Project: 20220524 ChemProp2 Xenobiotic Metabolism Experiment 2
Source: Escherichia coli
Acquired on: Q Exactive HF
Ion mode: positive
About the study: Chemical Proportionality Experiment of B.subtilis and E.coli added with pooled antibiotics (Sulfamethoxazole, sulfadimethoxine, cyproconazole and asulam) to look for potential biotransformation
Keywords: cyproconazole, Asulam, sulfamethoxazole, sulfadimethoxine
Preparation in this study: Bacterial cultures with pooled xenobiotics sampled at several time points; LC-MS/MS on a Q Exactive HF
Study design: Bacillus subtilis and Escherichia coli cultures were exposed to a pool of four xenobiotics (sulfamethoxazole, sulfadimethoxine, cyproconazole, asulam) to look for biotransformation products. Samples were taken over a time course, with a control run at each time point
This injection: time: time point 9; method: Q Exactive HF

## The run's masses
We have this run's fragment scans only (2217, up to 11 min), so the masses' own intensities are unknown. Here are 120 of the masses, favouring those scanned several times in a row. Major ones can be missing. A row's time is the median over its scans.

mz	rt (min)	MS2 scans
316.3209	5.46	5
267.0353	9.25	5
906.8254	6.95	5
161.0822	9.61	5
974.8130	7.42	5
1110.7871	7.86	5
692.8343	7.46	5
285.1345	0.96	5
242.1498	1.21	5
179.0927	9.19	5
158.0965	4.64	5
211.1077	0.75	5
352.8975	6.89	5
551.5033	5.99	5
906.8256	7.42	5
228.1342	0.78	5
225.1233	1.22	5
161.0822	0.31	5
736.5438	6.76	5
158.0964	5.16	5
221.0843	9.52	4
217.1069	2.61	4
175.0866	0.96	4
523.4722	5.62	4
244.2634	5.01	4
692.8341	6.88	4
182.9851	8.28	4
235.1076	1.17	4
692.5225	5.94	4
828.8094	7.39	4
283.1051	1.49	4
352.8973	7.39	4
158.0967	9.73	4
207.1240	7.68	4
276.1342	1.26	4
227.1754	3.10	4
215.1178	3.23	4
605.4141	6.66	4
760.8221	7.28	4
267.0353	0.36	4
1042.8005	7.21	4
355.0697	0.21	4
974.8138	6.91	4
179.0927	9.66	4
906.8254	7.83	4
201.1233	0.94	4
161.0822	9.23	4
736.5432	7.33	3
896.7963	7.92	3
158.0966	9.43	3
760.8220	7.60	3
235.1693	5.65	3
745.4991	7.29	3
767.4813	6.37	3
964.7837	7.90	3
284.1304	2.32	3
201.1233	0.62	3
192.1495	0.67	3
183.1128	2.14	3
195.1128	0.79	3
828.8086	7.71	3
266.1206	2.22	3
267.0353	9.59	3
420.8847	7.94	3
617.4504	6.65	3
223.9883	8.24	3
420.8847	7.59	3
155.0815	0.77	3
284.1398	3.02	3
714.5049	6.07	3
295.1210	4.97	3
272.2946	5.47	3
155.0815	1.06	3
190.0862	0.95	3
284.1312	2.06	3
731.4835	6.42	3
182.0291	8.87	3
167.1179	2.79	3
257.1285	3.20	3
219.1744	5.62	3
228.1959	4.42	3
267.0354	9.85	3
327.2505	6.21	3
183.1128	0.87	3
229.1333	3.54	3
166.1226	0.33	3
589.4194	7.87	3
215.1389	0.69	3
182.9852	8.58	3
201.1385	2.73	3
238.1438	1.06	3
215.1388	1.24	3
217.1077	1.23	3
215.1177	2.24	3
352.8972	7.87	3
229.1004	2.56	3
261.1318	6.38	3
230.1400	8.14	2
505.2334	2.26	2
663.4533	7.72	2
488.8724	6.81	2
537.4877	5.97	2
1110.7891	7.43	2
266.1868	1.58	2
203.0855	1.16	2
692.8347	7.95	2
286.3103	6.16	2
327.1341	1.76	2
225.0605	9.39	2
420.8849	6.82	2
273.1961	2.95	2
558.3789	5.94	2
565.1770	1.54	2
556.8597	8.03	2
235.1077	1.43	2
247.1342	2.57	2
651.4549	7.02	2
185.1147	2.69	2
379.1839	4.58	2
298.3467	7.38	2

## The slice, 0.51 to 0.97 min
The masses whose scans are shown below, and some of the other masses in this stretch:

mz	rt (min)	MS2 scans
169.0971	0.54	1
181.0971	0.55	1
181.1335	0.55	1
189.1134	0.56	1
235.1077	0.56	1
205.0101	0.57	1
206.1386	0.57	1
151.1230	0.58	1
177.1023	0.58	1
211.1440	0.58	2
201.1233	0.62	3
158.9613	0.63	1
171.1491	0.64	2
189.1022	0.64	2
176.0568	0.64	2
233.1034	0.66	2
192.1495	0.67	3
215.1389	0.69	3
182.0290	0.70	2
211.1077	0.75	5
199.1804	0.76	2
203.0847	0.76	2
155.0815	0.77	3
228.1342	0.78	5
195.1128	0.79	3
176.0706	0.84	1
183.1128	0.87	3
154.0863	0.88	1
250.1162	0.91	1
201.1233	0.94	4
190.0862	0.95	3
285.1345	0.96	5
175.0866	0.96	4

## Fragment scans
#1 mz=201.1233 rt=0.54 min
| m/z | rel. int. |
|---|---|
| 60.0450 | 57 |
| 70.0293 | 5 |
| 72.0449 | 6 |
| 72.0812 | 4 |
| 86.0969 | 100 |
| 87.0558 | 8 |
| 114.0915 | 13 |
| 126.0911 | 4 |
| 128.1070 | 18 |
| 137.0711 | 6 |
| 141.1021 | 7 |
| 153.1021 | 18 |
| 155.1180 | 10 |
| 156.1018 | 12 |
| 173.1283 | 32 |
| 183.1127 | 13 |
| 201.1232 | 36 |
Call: Likely formula C9H16N2O3 ([M+H]+, ion C9H17N2O3+).
Peak formulas, by exact mass:
60.0450 C2H6NO+
70.0293 C3H4NO+
72.0449 C3H6NO+
72.0812 C4H10N+
86.0969 C5H12N+
87.0558 C3H7N2O+
114.0915 C6H12NO+ (loss of C3H5NO2)
126.0911 C7H12NO+ (loss of C2H5NO2)
128.1070 C7H14NO+ (loss of C2H3NO2)
137.0711 C7H9N2O+
141.1021 C7H13N2O+ (loss of C2H4O2)
153.1021 C8H13N2O+ (loss of CH4O2)
155.1180 C8H15N2O+ (loss of CH2O2)
156.1018 C8H14NO2+ (loss of CH3NO)
173.1283 C8H17N2O2+ (loss of CO)
183.1127 C9H15N2O2+ (loss of H2O)
201.1232 C9H17N2O3+ (precursor)

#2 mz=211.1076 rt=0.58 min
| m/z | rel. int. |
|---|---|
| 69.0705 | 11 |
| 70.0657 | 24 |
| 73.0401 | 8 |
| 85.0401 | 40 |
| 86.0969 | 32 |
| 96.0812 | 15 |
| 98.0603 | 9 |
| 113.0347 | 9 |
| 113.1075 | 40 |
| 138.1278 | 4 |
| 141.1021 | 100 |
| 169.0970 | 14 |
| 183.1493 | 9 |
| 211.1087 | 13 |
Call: Composition C10H15N2O3+; not identified further.
Peak formulas, by exact mass:
69.0705 C5H9+
70.0657 C4H8N+
73.0401 C2H5N2O+
85.0401 C3H5N2O+
86.0969 C5H12N+
96.0812 C6H10N+
98.0603 C5H8NO+
113.0347 C4H5N2O2+ (loss of C6H10O)
113.1075 C6H13N2+ (loss of C4H2O3)
141.1021 C7H13N2O+ (loss of C3H2O2)
169.0970 C8H13N2O2+ (loss of C2H2O)
211.1087 C10H15N2O3+ (precursor)

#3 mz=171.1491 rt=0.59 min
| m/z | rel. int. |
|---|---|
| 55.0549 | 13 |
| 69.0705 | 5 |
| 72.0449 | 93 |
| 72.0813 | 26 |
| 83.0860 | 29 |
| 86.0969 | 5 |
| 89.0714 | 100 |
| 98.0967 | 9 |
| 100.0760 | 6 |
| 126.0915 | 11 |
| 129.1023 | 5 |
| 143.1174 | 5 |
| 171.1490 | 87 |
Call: Likely formula C9H18N2O ([M+H]+, ion C9H19N2O+).
Possible structures for C9H18N2O [M+H]+ (probability):
3-Cyclohexyl-1,1-dimethylurea, CN(C)C(=O)NC1CCCCC1 38%
something else 62%
Peak formulas, by exact mass:
55.0549 C4H7+
69.0705 C5H9+
72.0449 C3H6NO+ (loss of C6H13N)
72.0813 C4H10N+ (loss of C5H9NO)
83.0860 C6H11+ (loss of C3H8N2O)
86.0969 C5H12N+ (loss of C4H7NO)
89.0714 C3H9N2O+ (loss of C6H10)
98.0967 C6H12N+ (loss of C3H7NO)
100.0760 C5H10NO+ (loss of C4H9N)
126.0915 C7H12NO+ (loss of C2H7N)
129.1023 C6H13N2O+ (loss of C3H6)
143.1174 C7H15N2O+ (loss of C2H4)
171.1490 C9H19N2O+ (precursor)

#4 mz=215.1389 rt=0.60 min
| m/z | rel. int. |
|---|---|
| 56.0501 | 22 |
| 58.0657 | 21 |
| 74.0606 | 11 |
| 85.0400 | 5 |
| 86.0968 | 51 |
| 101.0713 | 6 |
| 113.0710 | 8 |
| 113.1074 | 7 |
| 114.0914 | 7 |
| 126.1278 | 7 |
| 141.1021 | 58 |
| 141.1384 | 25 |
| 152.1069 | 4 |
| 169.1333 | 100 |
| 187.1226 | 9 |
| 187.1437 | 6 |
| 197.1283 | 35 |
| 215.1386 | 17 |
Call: Likely formula C10H18N2O3 ([M+H]+, ion C10H19N2O3+).
Possible structures for C10H18N2O3 [M+H]+ (probability):
CC(C)CC1NC(=O)C(C(C)O)NC1=O 23%
3-butan-2-yl-6-(1-hydroxyethyl)piperazine-2,5-dione, CCC(C)C1NC(=O)C(C(C)O)NC1=O (in silico) 10%
CC(C)CC1NC(C(C)C(=O)O)NC1=O 3%
something else 64%
Peak formulas, by exact mass:
56.0501 C3H6N+
58.0657 C3H8N+
74.0606 C3H8NO+
85.0400 C3H5N2O+
86.0968 C5H12N+
101.0713 C4H9N2O+
113.0710 C5H9N2O+
113.1074 C6H13N2+
114.0914 C6H12NO+
126.1278 C8H16N+ (loss of C2H3NO3)
141.1021 C7H13N2O+ (loss of C3H6O2)
141.1384 C8H17N2+ (loss of C2H2O3)
152.1069 C9H14NO+ (loss of CH5NO2)
169.1333 C9H17N2O+ (loss of CH2O2)
187.1437 C9H19N2O2+ (loss of CO)
197.1283 C10H17N2O2+ (loss of H2O)
215.1386 C10H19N2O3+ (precursor)

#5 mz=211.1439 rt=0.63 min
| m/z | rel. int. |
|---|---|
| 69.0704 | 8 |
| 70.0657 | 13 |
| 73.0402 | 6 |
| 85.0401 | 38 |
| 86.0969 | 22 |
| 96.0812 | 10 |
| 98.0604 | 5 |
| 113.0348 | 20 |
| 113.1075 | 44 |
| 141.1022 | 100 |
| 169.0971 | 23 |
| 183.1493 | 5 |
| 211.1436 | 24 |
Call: Composition C11H19N2O2+; not identified further. Likely class: Carboxylic acids and derivatives.
Peak formulas, by exact mass:
69.0704 C5H9+
70.0657 C4H8N+
73.0402 C2H5N2O+
85.0401 C3H5N2O+
86.0969 C5H12N+
96.0812 C6H10N+
98.0604 C5H8NO+
113.0348 C4H5N2O2+ (loss of C7H14)
113.1075 C6H13N2+ (loss of C5H6O2)
141.1022 C7H13N2O+ (loss of C4H6O)
169.0971 C8H13N2O2+ (loss of C3H6)
183.1493 C10H19N2O+ (loss of CO)
211.1436 C11H19N2O2+ (precursor)

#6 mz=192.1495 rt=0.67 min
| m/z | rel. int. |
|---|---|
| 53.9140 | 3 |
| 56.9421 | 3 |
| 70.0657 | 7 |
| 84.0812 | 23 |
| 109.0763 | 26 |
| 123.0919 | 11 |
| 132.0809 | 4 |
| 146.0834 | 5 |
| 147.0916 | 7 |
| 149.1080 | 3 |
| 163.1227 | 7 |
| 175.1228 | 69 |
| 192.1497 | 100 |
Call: Likely formula C11H17N3 ([M+H]+, ion C11H18N3+).
Peak formulas, by exact mass:
70.0657 C4H8N+
84.0812 C5H10N+
109.0763 C6H9N2+ (loss of C5H9N)
123.0919 C7H11N2+ (loss of C4H7N)
132.0809 C9H10N+ (loss of C2H8N2)
147.0916 C9H11N2+ (loss of C2H7N)
149.1080 C9H13N2+ (loss of C2H5N)
163.1227 C10H15N2+ (loss of CH3N)
175.1228 C11H15N2+ (loss of NH3)
192.1497 C11H18N3+ (precursor)

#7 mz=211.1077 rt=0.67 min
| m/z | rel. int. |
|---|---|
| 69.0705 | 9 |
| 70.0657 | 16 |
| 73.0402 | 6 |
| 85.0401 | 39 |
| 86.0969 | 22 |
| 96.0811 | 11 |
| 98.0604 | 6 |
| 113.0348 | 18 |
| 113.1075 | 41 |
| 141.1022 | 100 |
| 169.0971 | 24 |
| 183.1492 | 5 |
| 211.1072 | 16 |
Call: Composition C10H15N2O3+; not identified further.
Peak formulas, by exact mass:
69.0705 C5H9+
70.0657 C4H8N+
73.0402 C2H5N2O+
85.0401 C3H5N2O+
86.0969 C5H12N+
96.0811 C6H10N+
98.0604 C5H8NO+
113.0348 C4H5N2O2+ (loss of C6H10O)
113.1075 C6H13N2+ (loss of C4H2O3)
141.1022 C7H13N2O+ (loss of C3H2O2)
169.0971 C8H13N2O2+ (loss of C2H2O)
211.1072 C10H15N2O3+ (precursor)

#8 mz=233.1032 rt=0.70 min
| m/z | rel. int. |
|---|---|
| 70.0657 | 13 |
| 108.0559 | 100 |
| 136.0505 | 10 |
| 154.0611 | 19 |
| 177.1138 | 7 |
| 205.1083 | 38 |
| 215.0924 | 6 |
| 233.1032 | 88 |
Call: Likely formula C11H12N4O2 ([M+H]+, ion C11H13N4O2+).
Possible structures for C11H12N4O2 [M+H]+ (probability):
O=C1C(=Cc2cnc[nH]2)N=C(O)C2CCCN12 (in silico) 21%
something else 79%
Peak formulas, by exact mass:
70.0657 C4H8N+
108.0559 C5H6N3+
136.0505 C6H6N3O+ (loss of C5H7NO)
154.0611 C6H8N3O2+ (loss of C5H5N)
205.1083 C10H13N4O+ (loss of CO)
215.0924 C11H11N4O+ (loss of H2O)
233.1032 C11H13N4O2+ (precursor)

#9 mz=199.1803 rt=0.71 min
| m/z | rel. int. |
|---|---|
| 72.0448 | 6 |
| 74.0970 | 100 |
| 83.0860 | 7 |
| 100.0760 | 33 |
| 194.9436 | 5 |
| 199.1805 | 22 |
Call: Likely formula C11H22N2O ([M+H]+, ion C11H23N2O+). Likely class: Organic carbonic acids and derivatives.
Possible structures for C11H22N2O [M+H]+ (probability):
3-cyclohexyl-1,1-diethylurea, CCN(CC)C(=O)NC1CCCCC1 20%
something else 80%
Peak formulas, by exact mass:
72.0448 C3H6NO+
74.0970 C4H12N+
83.0860 C6H11+
100.0760 C5H10NO+ (loss of C6H13N)
199.1805 C11H23N2O+ (precursor)

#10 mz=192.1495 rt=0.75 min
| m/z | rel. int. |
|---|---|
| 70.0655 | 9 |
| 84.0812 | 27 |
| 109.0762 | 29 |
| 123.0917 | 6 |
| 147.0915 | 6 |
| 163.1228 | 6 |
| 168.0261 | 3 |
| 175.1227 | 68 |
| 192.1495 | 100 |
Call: Likely formula C11H17N3 ([M+H]+, ion C11H18N3+).
Peak formulas, by exact mass:
70.0655 C4H8N+
84.0812 C5H10N+
109.0762 C6H9N2+ (loss of C5H9N)
123.0917 C7H11N2+ (loss of C4H7N)
147.0915 C9H11N2+ (loss of C2H7N)
163.1228 C10H15N2+ (loss of CH3N)
175.1227 C11H15N2+ (loss of NH3)
192.1495 C11H18N3+ (precursor)

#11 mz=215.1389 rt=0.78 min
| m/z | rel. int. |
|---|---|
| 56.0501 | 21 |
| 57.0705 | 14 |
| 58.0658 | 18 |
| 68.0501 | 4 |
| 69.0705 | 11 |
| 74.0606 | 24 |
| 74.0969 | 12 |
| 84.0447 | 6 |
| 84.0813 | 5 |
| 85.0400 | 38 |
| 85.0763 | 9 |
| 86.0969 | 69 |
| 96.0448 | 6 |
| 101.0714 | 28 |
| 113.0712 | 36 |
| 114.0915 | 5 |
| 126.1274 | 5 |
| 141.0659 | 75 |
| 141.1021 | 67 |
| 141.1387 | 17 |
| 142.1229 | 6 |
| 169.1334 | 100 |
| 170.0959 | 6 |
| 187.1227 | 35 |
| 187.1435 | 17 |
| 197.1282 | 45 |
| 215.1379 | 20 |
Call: Likely formula C10H18N2O3 ([M+H]+, ion C10H19N2O3+).
Possible structures for C10H18N2O3 [M+H]+ (probability):
CC(C)CC1NC(=O)C(C(C)O)NC1=O 16%
3-butan-2-yl-6-(1-hydroxyethyl)piperazine-2,5-dione, CCC(C)C1NC(=O)C(C(C)O)NC1=O (in silico) 10%
something else 74%
Peak formulas, by exact mass:
56.0501 C3H6N+
57.0705 C4H9+
58.0658 C3H8N+
68.0501 C4H6N+
69.0705 C5H9+
74.0606 C3H8NO+
74.0969 C4H12N+
84.0447 C4H6NO+
84.0813 C5H10N+
85.0400 C3H5N2O+
85.0763 C4H9N2+
86.0969 C5H12N+
96.0448 C5H6NO+
101.0714 C4H9N2O+
113.0712 C5H9N2O+
114.0915 C6H12NO+
126.1274 C8H16N+ (loss of C2H3NO3)
141.0659 C6H9N2O2+ (loss of C4H10O)
141.1021 C7H13N2O+ (loss of C3H6O2)
141.1387 C8H17N2+ (loss of C2H2O3)
142.1229 C8H16NO+ (loss of C2H3NO2)
169.1334 C9H17N2O+ (loss of CH2O2)
187.1435 C9H19N2O2+ (loss of CO)
197.1282 C10H17N2O2+ (loss of H2O)
215.1379 C10H19N2O3+ (precursor)

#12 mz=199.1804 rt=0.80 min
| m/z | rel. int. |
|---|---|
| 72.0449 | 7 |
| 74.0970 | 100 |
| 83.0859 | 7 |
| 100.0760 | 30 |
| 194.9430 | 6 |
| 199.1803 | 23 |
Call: Likely formula C11H22N2O ([M+H]+, ion C11H23N2O+).
Possible structures for C11H22N2O [M+H]+ (probability):
3-cyclohexyl-1,1-diethylurea, CCN(CC)C(=O)NC1CCCCC1 20%
something else 80%
Peak formulas, by exact mass:
72.0449 C3H6NO+
74.0970 C4H12N+
83.0859 C6H11+
100.0760 C5H10NO+ (loss of C6H13N)
199.1803 C11H23N2O+ (precursor)

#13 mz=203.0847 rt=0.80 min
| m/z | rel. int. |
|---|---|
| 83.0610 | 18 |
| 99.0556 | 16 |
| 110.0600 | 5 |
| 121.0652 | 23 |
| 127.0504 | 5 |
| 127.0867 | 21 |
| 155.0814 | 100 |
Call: Composition C8H15N2O2S+; not identified further.
Peak formulas, by exact mass:
83.0610 C4H7N2+
99.0556 C4H7N2O+
110.0600 C6H8NO+ (loss of C2H7NOS)
121.0652 C8H9O+
127.0504 C5H7N2O2+ (loss of C3H8S)
127.0867 C6H11N2O+ (loss of C2H4OS)
155.0814 C7H11N2O2+ (loss of CH4S)

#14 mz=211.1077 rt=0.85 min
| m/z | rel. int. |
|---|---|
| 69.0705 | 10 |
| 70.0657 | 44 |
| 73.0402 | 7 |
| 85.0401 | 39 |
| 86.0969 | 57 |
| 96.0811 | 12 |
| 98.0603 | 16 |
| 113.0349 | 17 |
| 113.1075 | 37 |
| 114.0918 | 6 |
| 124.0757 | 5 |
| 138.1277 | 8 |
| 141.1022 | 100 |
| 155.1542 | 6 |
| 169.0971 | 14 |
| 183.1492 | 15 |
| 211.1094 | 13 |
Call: Composition C10H15N2O3+; not identified further. Likely class: Carboxylic acids and derivatives.
Peak formulas, by exact mass:
69.0705 C5H9+
70.0657 C4H8N+
73.0402 C2H5N2O+
85.0401 C3H5N2O+
86.0969 C5H12N+
96.0811 C6H10N+
98.0603 C5H8NO+
113.0349 C4H5N2O2+ (loss of C6H10O)
113.1075 C6H13N2+ (loss of C4H2O3)
114.0918 C6H12NO+ (loss of C4H3NO2)
124.0757 C7H10NO+ (loss of C3H5NO2)
141.1022 C7H13N2O+ (loss of C3H2O2)
169.0971 C8H13N2O2+ (loss of C2H2O)
211.1094 C10H15N2O3+ (precursor)

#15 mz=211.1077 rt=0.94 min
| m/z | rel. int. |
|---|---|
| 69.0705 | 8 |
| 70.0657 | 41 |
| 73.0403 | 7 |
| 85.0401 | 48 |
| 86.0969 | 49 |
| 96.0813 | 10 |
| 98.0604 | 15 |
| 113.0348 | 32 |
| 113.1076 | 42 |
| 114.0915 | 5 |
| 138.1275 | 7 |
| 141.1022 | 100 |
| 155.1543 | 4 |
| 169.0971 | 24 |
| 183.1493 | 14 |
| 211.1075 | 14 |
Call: Composition C10H15N2O3+; not identified further.
Peak formulas, by exact mass:
69.0705 C5H9+
70.0657 C4H8N+
73.0403 C2H5N2O+
85.0401 C3H5N2O+
86.0969 C5H12N+
96.0813 C6H10N+
98.0604 C5H8NO+
113.0348 C4H5N2O2+ (loss of C6H10O)
113.1076 C6H13N2+ (loss of C4H2O3)
114.0915 C6H12NO+ (loss of C4H3NO2)
141.1022 C7H13N2O+ (loss of C3H2O2)
169.0971 C8H13N2O2+ (loss of C2H2O)
211.1075 C10H15N2O3+ (precursor)

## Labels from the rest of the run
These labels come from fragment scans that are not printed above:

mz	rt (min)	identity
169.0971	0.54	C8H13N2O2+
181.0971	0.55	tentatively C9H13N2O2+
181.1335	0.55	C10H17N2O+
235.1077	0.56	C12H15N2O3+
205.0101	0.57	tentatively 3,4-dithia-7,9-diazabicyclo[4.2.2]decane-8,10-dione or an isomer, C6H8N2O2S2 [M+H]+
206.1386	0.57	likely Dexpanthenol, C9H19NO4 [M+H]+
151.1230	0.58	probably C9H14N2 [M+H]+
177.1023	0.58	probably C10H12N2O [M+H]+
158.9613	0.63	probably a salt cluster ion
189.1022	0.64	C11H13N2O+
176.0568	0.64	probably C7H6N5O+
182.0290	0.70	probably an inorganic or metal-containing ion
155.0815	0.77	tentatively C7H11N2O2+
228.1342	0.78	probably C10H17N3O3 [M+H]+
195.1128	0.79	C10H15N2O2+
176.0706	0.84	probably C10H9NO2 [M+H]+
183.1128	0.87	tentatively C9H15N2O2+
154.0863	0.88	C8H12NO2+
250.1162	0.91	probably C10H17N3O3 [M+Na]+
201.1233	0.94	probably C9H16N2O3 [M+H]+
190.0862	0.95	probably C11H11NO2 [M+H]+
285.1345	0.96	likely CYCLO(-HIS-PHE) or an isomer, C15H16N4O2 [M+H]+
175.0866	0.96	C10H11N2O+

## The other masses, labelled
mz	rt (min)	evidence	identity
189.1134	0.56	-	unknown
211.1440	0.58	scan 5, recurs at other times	C11H19N2O2+ (perhaps background, or a peak's tail)
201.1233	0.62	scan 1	probably C9H16N2O3 [M+H]+
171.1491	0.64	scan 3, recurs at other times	probably C9H18N2O [M+H]+ (perhaps background, or a peak's tail)
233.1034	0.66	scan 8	probably C11H12N4O2 [M+H]+
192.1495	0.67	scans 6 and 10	probably C11H17N3 [M+H]+
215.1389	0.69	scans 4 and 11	probably C10H18N2O3 [M+H]+
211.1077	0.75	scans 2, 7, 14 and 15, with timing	probably [M+H-NH3]+ of the molecule that gives 228.1342 (C10H17N3O3)
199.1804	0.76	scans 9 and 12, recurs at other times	probably C11H22N2O [M+H]+ (perhaps background, or a peak's tail)
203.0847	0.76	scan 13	C8H15N2O2S+

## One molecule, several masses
- At 0.78 min, 2 masses probably come from one molecule, C10H17N3O3: 228.1342 [M+H]+ and 211.1077 [M+H-NH3]+.